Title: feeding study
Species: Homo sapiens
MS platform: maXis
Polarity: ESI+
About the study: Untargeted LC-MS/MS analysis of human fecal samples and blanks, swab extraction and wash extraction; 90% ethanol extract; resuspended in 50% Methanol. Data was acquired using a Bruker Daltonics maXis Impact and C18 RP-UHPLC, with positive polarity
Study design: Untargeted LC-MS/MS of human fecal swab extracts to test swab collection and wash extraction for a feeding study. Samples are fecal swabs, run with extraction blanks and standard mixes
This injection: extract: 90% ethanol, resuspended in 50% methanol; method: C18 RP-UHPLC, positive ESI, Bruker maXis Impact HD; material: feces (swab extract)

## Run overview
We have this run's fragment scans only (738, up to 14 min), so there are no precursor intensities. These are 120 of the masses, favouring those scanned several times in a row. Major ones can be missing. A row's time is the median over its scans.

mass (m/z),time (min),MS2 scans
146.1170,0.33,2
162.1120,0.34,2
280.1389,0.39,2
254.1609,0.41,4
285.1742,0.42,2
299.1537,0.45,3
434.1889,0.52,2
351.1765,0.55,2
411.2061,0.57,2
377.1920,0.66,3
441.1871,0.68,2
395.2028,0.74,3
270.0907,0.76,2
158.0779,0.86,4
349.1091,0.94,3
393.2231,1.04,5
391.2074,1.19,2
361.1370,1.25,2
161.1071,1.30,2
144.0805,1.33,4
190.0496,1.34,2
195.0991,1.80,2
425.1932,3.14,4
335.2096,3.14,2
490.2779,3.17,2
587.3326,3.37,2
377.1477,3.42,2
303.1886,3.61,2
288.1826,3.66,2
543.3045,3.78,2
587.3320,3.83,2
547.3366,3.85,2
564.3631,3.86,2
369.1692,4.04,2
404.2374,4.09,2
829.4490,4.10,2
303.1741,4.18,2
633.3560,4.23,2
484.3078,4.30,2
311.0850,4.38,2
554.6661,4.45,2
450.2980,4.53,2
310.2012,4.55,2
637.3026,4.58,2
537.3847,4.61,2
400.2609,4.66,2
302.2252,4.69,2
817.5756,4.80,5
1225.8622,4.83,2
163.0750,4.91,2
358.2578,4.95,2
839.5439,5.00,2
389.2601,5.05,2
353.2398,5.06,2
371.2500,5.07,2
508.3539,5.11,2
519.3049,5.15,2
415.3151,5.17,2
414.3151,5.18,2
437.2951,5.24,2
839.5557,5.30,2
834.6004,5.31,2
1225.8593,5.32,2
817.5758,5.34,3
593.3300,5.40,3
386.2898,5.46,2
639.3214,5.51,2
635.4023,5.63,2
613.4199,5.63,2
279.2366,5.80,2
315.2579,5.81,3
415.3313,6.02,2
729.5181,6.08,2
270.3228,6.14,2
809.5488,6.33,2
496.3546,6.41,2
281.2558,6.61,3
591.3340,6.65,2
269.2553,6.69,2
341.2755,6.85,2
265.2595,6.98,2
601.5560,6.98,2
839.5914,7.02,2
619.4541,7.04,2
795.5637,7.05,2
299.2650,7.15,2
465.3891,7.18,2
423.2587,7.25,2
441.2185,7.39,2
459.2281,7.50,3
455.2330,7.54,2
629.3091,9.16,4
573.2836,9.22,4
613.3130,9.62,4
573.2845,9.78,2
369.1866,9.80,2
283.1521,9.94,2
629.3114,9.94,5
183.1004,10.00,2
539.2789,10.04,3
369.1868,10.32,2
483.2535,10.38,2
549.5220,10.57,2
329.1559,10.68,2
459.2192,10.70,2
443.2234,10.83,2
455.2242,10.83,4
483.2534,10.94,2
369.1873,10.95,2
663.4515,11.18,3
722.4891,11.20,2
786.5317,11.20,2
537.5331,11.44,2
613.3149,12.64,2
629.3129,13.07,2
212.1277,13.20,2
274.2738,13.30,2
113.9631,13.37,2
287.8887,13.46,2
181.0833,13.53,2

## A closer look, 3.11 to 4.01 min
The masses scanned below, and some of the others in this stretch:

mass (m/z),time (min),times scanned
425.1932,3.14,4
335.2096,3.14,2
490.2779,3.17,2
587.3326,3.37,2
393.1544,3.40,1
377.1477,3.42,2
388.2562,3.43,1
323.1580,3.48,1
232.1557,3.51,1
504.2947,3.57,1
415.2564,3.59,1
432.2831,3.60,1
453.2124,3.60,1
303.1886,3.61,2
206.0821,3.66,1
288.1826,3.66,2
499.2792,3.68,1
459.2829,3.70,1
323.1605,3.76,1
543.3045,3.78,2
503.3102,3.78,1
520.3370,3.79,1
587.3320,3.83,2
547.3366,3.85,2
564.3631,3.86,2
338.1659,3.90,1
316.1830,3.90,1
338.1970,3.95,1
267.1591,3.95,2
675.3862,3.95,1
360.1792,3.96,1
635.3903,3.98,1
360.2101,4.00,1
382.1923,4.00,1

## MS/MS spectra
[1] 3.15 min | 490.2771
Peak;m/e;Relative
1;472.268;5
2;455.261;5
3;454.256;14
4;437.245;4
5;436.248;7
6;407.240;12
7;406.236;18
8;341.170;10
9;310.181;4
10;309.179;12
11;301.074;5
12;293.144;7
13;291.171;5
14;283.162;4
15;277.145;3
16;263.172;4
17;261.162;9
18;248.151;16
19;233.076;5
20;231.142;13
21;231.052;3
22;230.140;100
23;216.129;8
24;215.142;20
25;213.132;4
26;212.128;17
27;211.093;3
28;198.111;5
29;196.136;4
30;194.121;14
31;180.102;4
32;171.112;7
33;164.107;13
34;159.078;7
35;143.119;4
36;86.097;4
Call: C22H40N3O9+; most likely C22H39N3O9 as [M+H]+. No structure assigned. (p = 0.91). Likely class: Carboxylic acids and derivatives.
Peak formulas, by exact mass: 472.268 = C22H38N3O8+ (H2O lost) | 454.256 = C22H36N3O7+ (2 H2O lost) | 436.248 = C20H38NO9+ (C2H2N2 lost) | 406.236 = C21H32N3O5+ | 309.179 = C16H25N2O4+ | 261.162 = C20H21+ | 233.076 = C8H13N2O6+ | 215.142 = C15H19O+ | 212.128 = C11H18NO3+ | 198.111 = C10H16NO3+ | 171.112 = C8H15N2O2+ | 164.107 = C10H14NO+ | 159.078 = C6H11N2O3+ | 143.119 = C7H15N2O+

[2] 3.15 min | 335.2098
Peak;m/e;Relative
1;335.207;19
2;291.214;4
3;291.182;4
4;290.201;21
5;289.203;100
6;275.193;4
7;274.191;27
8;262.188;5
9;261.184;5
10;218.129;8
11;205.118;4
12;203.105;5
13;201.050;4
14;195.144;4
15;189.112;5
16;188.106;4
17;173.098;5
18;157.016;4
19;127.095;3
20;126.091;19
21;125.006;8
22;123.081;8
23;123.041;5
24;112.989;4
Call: Precursor loses CH2O2 to 289.203. Candidate ion formulas, none certain: C17H27N4O3+ 0.14; C14H31N4O3S+ 0.08. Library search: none.

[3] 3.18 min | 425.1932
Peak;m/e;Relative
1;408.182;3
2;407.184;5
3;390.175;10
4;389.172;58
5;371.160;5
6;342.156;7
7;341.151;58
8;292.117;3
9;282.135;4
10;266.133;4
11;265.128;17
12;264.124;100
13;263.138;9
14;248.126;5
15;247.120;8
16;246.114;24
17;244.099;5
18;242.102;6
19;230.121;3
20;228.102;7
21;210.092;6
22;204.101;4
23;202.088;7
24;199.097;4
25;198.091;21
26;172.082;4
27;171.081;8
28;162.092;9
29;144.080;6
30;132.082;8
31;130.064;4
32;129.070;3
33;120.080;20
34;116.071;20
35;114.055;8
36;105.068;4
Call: C20H29N2O8+; most likely C20H28N2O8 as [M+H]+. No structure assigned. (p = 0.99).
Peak formulas, by exact mass: 407.184 = C20H27N2O7+ (H2O lost) | 389.172 = C20H25N2O6+ (2 H2O lost) | 371.160 = C20H23N2O5+ (3 H2O lost) | 341.151 = C19H21N2O4+ | 264.124 = C14H18NO4+ | 263.138 = C14H19N2O3+ | 248.126 = C14H18NO3+ | 242.102 = C11H16NO5+ | 228.102 = C14H14NO2+ | 210.092 = C14H12NO+ | 202.088 = C12H12NO2+ | 198.091 = C13H12NO+ | 171.081 = C12H11O+ | 162.092 = C10H12NO+ | 144.080 = C10H10N+ | 120.080 = C8H10N+ | 116.071 = C5H10NO2+ | 114.055 = C5H8NO2+
Possible structures for C20H28N2O8 [M+H]+ (probability): O=C(CNC(Cc1ccccc1)C(=O)N1CCCC1C(=O)O)C(O)C(O)C(O)CO (in silico), p=0.19 | O=C(O)C1CCCN1C(=O)C(Cc1ccccc1)NCC1(O)OC(CO)C(O)C1O (in silico), p=0.04 | not listed, p=0.77

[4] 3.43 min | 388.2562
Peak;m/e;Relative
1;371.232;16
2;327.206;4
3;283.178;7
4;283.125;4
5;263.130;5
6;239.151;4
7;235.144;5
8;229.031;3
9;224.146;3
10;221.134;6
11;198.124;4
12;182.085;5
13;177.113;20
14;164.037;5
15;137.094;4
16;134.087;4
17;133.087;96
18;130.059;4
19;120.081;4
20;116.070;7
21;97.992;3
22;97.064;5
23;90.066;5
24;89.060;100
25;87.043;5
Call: Best structure, with high confidence: Octaethylene glycol, OCCOCCOCCOCCOCCOCCOCCOCCO (C16H34O9, [M+NH4]+). (p = 0.91).
Peak formulas, by exact mass: 177.113 = C8H17O4+ | 133.087 = C6H13O3+ | 97.064 = C6H9O+ | 89.060 = C4H9O2+ | 87.043 = C4H7O2+
Possible structures for C16H34O9 [M+NH4]+ (probability): Octaethylene glycol, OCCOCCOCCOCCOCCOCCOCCOCCO, p=0.91 | not listed, p=0.09

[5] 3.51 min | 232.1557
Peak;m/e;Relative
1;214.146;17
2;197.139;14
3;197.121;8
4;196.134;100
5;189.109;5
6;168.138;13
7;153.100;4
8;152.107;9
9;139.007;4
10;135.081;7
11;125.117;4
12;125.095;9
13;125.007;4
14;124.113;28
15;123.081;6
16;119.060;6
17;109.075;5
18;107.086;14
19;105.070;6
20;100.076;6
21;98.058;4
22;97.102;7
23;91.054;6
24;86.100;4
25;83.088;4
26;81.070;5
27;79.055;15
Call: Composition C11H22NO4+; not identified further. (p = 1.00).
Peak formulas, by exact mass: 196.134 = C11H18NO2+ (2 H2O lost) | 168.138 = C10H18NO+ (CH2O2 + H2O lost) | 152.107 = C9H14NO+ | 135.081 = C9H11O+ | 125.095 = C8H13O+ | 124.113 = C8H14N+ | 107.086 = C8H11+ | 105.070 = C8H9+ | 100.076 = C5H10NO+ | 98.058 = C5H8NO+ | 97.102 = C7H13+ | 91.054 = C7H7+ | 81.070 = C6H9+ | 79.055 = C6H7+

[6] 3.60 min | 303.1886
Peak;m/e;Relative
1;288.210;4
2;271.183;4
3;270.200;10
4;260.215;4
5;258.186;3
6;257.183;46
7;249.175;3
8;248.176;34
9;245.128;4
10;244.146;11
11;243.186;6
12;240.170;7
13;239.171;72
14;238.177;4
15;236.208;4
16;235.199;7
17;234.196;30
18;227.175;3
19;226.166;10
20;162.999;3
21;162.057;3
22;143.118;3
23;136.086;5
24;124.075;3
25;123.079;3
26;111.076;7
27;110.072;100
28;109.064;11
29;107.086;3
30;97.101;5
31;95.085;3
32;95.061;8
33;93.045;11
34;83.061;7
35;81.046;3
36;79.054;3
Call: Precursor loses CH2O2 to 257.183, CH2O2 + H2O to 239.171. Fragments with one fitting formula: 95.061 C5H7N2+, 83.061 C4H7N2+. No formula scored well. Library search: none.

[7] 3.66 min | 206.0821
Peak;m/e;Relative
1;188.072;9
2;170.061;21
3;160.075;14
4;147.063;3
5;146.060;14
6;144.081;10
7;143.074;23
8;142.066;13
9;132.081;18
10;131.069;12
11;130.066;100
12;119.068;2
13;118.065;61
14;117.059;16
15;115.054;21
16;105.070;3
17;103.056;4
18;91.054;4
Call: [M+H]+, C11H11NO3, O=C(O)C(O)Cc1c[nH]c2ccccc12, Indolelactic acid [level 2]. (Indoles and derivatives).
Peak formulas, by exact mass: 188.072 = C11H10NO2+ (H2O lost) | 170.061 = C11H8NO+ (2 H2O lost) | 160.075 = C10H10NO+ (CH2O2 lost) | 146.060 = C9H8NO+ (C2H4O2 lost) | 144.081 = C10H10N+ (CH2O3 lost) | 142.066 = C10H8N+ (CH2O2 + H2O lost) | 132.081 = C9H10N+ (C2H2O3 lost) | 130.066 = C9H8N+ indolylmethyl (quinolinium) | 118.065 = C8H8N+ (C3H4O3 lost) | 115.054 = C9H7+ (C2H5NO3 lost) | 105.070 = C8H9+ | 91.054 = C7H7+

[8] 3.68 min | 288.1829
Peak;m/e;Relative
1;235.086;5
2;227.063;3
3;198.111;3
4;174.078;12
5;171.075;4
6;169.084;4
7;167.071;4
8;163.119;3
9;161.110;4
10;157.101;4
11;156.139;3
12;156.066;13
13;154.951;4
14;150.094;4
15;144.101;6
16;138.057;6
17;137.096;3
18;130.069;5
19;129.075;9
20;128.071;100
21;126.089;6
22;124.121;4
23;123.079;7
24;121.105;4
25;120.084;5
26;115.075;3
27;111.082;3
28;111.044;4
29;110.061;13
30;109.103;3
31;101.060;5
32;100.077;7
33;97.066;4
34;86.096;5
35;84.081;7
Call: Fragments with one fitting formula: 110.061 C6H8NO+, 100.077 C5H10NO+, 86.096 C5H12N+, 84.081 C5H10N+. Candidate ion formulas, none certain: C14H26NO5+ 0.09. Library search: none.

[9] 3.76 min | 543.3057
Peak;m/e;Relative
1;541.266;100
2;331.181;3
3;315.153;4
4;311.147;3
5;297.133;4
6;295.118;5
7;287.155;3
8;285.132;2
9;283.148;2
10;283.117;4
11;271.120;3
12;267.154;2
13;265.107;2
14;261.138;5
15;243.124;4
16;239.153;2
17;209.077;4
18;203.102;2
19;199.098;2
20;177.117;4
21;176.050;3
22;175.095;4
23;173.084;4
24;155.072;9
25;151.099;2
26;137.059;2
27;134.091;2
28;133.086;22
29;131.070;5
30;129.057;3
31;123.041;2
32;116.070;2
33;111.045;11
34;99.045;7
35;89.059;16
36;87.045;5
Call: Tentative composition C24H47O13+. Some main peaks are unassigned, so the spectrum may be mixed.

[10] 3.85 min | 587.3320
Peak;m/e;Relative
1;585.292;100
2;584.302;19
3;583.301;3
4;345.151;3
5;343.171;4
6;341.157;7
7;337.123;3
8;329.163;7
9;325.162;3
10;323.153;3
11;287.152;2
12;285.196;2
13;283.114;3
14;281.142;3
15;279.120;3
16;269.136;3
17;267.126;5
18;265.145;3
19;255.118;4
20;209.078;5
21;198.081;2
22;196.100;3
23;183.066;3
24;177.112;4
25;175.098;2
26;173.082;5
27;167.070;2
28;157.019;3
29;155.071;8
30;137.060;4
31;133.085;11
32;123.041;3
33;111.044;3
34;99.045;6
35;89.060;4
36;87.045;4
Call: Tentative composition C26H51O14+. A better scan would help confirm this. Some main peaks are unassigned, so the spectrum may be mixed.

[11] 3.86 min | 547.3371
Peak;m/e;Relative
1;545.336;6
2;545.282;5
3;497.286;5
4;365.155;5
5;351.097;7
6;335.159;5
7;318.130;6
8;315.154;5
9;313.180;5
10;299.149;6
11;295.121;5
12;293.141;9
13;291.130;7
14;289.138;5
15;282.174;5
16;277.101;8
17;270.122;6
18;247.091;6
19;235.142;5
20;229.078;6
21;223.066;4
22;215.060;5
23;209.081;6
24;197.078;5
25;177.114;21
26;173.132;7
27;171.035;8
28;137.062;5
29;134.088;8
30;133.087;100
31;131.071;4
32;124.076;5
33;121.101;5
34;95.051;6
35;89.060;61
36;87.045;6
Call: Likely dodecaethylene glycol, OCCOCCOCCOCCOCCOCCOCCOCCOCCOCCOCCOCCO (C24H50O13, [M+H]+). (p = 0.78).
Peak formulas, by exact mass: 299.149 = C15H23O6+ | 209.081 = C11H13O4+ | 197.078 = C10H13O4+ | 173.132 = C13H17+ | 133.087 = C6H13O3+ | 131.071 = C6H11O3+ | 121.101 = C9H13+ | 89.060 = C4H9O2+ | 87.045 = C4H7O2+
Possible structures for C24H50O13 [M+H]+ (probability): dodecaethylene glycol, OCCOCCOCCOCCOCCOCCOCCOCCOCCOCCOCCOCCO, p=0.78 | not listed, p=0.22

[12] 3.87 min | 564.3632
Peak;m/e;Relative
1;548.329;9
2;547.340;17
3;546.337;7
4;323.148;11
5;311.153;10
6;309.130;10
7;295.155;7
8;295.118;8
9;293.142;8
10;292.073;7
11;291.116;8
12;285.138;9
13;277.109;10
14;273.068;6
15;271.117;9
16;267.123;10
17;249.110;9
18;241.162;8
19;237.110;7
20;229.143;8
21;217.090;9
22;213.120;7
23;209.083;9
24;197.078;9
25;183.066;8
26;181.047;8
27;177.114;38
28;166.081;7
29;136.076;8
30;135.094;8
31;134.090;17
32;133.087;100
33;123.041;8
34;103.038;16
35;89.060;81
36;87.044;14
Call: Comes out with scan 11, and the two masses fit one molecule, C24H50O13, as [M+H]+ there and [M+NH4]+ here. So this ion is probably C24H54NO13+.
Peak formulas, by exact mass: 548.329 = C23H50NO13+ (CH4 lost) | 309.130 = C16H21O6+ | 295.118 = C15H19O6+ | 271.117 = C13H19O6+ | 267.123 = C14H19O5+ | 249.110 = C14H17O4+ | 237.110 = C13H17O4+ | 229.143 = C12H21O4+ | 197.078 = C10H13O4+ | 183.066 = C9H11O4+ | 181.047 = C9H9O4+ | 133.087 = C6H13O3+ | 103.038 = C4H7O3+ | 89.060 = C4H9O2+ | 87.044 = C4H7O2+

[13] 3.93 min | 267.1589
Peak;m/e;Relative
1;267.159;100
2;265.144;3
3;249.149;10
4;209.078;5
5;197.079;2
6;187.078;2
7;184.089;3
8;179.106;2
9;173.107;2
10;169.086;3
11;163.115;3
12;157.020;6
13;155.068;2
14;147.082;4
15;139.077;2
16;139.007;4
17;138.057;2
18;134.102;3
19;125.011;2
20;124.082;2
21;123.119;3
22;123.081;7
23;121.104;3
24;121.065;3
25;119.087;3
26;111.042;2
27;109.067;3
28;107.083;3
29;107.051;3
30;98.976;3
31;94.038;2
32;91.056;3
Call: Tentative composition C15H23O4+.

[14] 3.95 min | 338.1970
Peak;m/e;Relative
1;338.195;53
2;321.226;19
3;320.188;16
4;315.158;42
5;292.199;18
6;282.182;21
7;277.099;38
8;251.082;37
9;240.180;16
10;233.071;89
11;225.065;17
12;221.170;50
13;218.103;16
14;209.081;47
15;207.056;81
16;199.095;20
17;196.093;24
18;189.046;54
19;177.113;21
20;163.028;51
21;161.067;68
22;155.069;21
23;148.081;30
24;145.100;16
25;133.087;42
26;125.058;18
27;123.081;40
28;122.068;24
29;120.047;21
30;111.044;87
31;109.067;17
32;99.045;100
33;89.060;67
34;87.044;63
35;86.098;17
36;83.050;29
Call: Tentative composition C17H26N3O4+. The selected precursor is its M+2 isotope peak. (p = 0.50)

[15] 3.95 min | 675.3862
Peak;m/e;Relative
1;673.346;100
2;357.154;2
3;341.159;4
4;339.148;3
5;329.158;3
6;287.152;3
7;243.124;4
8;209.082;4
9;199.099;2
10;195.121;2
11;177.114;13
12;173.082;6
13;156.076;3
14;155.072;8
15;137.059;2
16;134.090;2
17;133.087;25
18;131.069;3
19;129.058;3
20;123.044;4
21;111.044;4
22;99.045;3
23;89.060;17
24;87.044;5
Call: Tentative composition C30H59O16+. Another ion of the same compound would help confirm this. Some main peaks are unassigned, so the spectrum may be mixed.

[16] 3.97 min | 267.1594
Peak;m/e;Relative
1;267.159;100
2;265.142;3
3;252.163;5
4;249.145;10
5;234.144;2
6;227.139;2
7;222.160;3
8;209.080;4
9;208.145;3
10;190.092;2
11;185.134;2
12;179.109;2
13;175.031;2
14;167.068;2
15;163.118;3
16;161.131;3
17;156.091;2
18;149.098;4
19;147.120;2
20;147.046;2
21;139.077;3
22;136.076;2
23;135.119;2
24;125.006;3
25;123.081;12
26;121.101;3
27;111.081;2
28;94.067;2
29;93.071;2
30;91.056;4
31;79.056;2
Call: C15H23O4+; most likely C15H22O4 as [M+H]+. No structure assigned. (p = 0.71).
Peak formulas, by exact mass: 267.159 = C15H23O4+ (precursor) | 249.145 = C15H21O3+ (H2O lost) | 209.080 = C11H13O4+ (C4H10 lost) | 167.068 = C9H11O3+ | 161.131 = C12H17+ | 121.101 = C9H13+ | 111.081 = C7H11O+ | 93.071 = C7H9+ | 79.056 = C6H7+

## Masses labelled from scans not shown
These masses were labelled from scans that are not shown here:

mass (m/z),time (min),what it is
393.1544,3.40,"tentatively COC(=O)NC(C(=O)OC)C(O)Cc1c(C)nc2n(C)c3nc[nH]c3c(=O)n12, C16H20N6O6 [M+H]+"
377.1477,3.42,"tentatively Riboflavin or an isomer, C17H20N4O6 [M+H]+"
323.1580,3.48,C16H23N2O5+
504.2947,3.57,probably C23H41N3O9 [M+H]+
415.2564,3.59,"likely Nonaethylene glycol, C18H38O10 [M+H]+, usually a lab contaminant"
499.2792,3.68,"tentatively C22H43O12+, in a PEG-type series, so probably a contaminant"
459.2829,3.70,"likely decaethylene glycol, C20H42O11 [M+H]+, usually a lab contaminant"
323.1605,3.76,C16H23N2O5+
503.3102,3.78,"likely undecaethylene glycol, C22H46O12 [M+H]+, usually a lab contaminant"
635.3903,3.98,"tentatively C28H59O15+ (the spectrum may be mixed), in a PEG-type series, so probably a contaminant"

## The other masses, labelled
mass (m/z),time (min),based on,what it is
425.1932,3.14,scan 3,probably C20H28N2O8 [M+H]+
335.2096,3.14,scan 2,not assigned
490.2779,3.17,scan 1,probably C22H39N3O9 [M+H]+
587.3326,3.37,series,"probably an ethoxylated polymer, in a series with steps of C2H4O"
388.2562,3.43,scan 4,"Octaethylene glycol, C16H34O9 [M+NH4]+, usually a lab contaminant"
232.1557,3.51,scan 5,C11H22NO4+
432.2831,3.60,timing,"probably [M+NH4]+ of the molecule that gives 415.2564 (likely Nonaethylene glycol), usually a lab contaminant"
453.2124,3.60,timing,"probably [M+K]+ of the molecule that gives 415.2564 (likely Nonaethylene glycol), usually a lab contaminant"
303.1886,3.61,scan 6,not assigned
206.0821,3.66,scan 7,"putatively Indolelactic acid, C11H11NO3 [M+H]+"
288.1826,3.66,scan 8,not assigned
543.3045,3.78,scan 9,"tentatively C24H47O13+ (the spectrum may be mixed), in a PEG-type series, so probably a contaminant"
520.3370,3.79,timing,"probably [M+NH4]+ of the molecule that gives 503.3102 (likely undecaethylene glycol), usually a lab contaminant"
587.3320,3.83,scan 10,"tentatively C26H51O14+ (the spectrum may be mixed), in a PEG-type series, so probably a contaminant"
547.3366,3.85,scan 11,"likely dodecaethylene glycol, C24H50O13 [M+H]+, usually a lab contaminant"
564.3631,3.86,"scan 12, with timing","probably [M+NH4]+ of the molecule that gives 547.3366 (likely dodecaethylene glycol), usually a lab contaminant"
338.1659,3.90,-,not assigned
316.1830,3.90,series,"probably an ethoxylated polymer, in a series with steps of C2H4O"
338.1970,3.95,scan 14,"perhaps an isotope peak of C17H26N3O4+, in a PEG-type series, so probably a contaminant"
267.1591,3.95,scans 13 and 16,probably C15H22O4 [M+H]+
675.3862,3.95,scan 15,"tentatively C30H59O16+ (the spectrum may be mixed), in a PEG-type series, so probably a contaminant"
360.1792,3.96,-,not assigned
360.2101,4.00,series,"probably an ethoxylated polymer, in a series with steps of C2H4O"
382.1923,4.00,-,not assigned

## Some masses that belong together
- At 3.59 min, 3 masses probably come from one molecule, likely Nonaethylene glycol (C18H38O10), usually a lab contaminant: 415.2564 [M+H]+, 432.2831 [M+NH4]+ and 453.2124 [M+K]+.
- At 3.78 min, 2 masses probably come from one molecule, likely undecaethylene glycol (C22H46O12), usually a lab contaminant: 503.3102 [M+H]+ and 520.3370 [M+NH4]+.
- At 3.85 min, 2 masses probably come from one molecule, likely dodecaethylene glycol (C24H50O13), usually a lab contaminant: 547.3366 [M+H]+ and 564.3631 [M+NH4]+.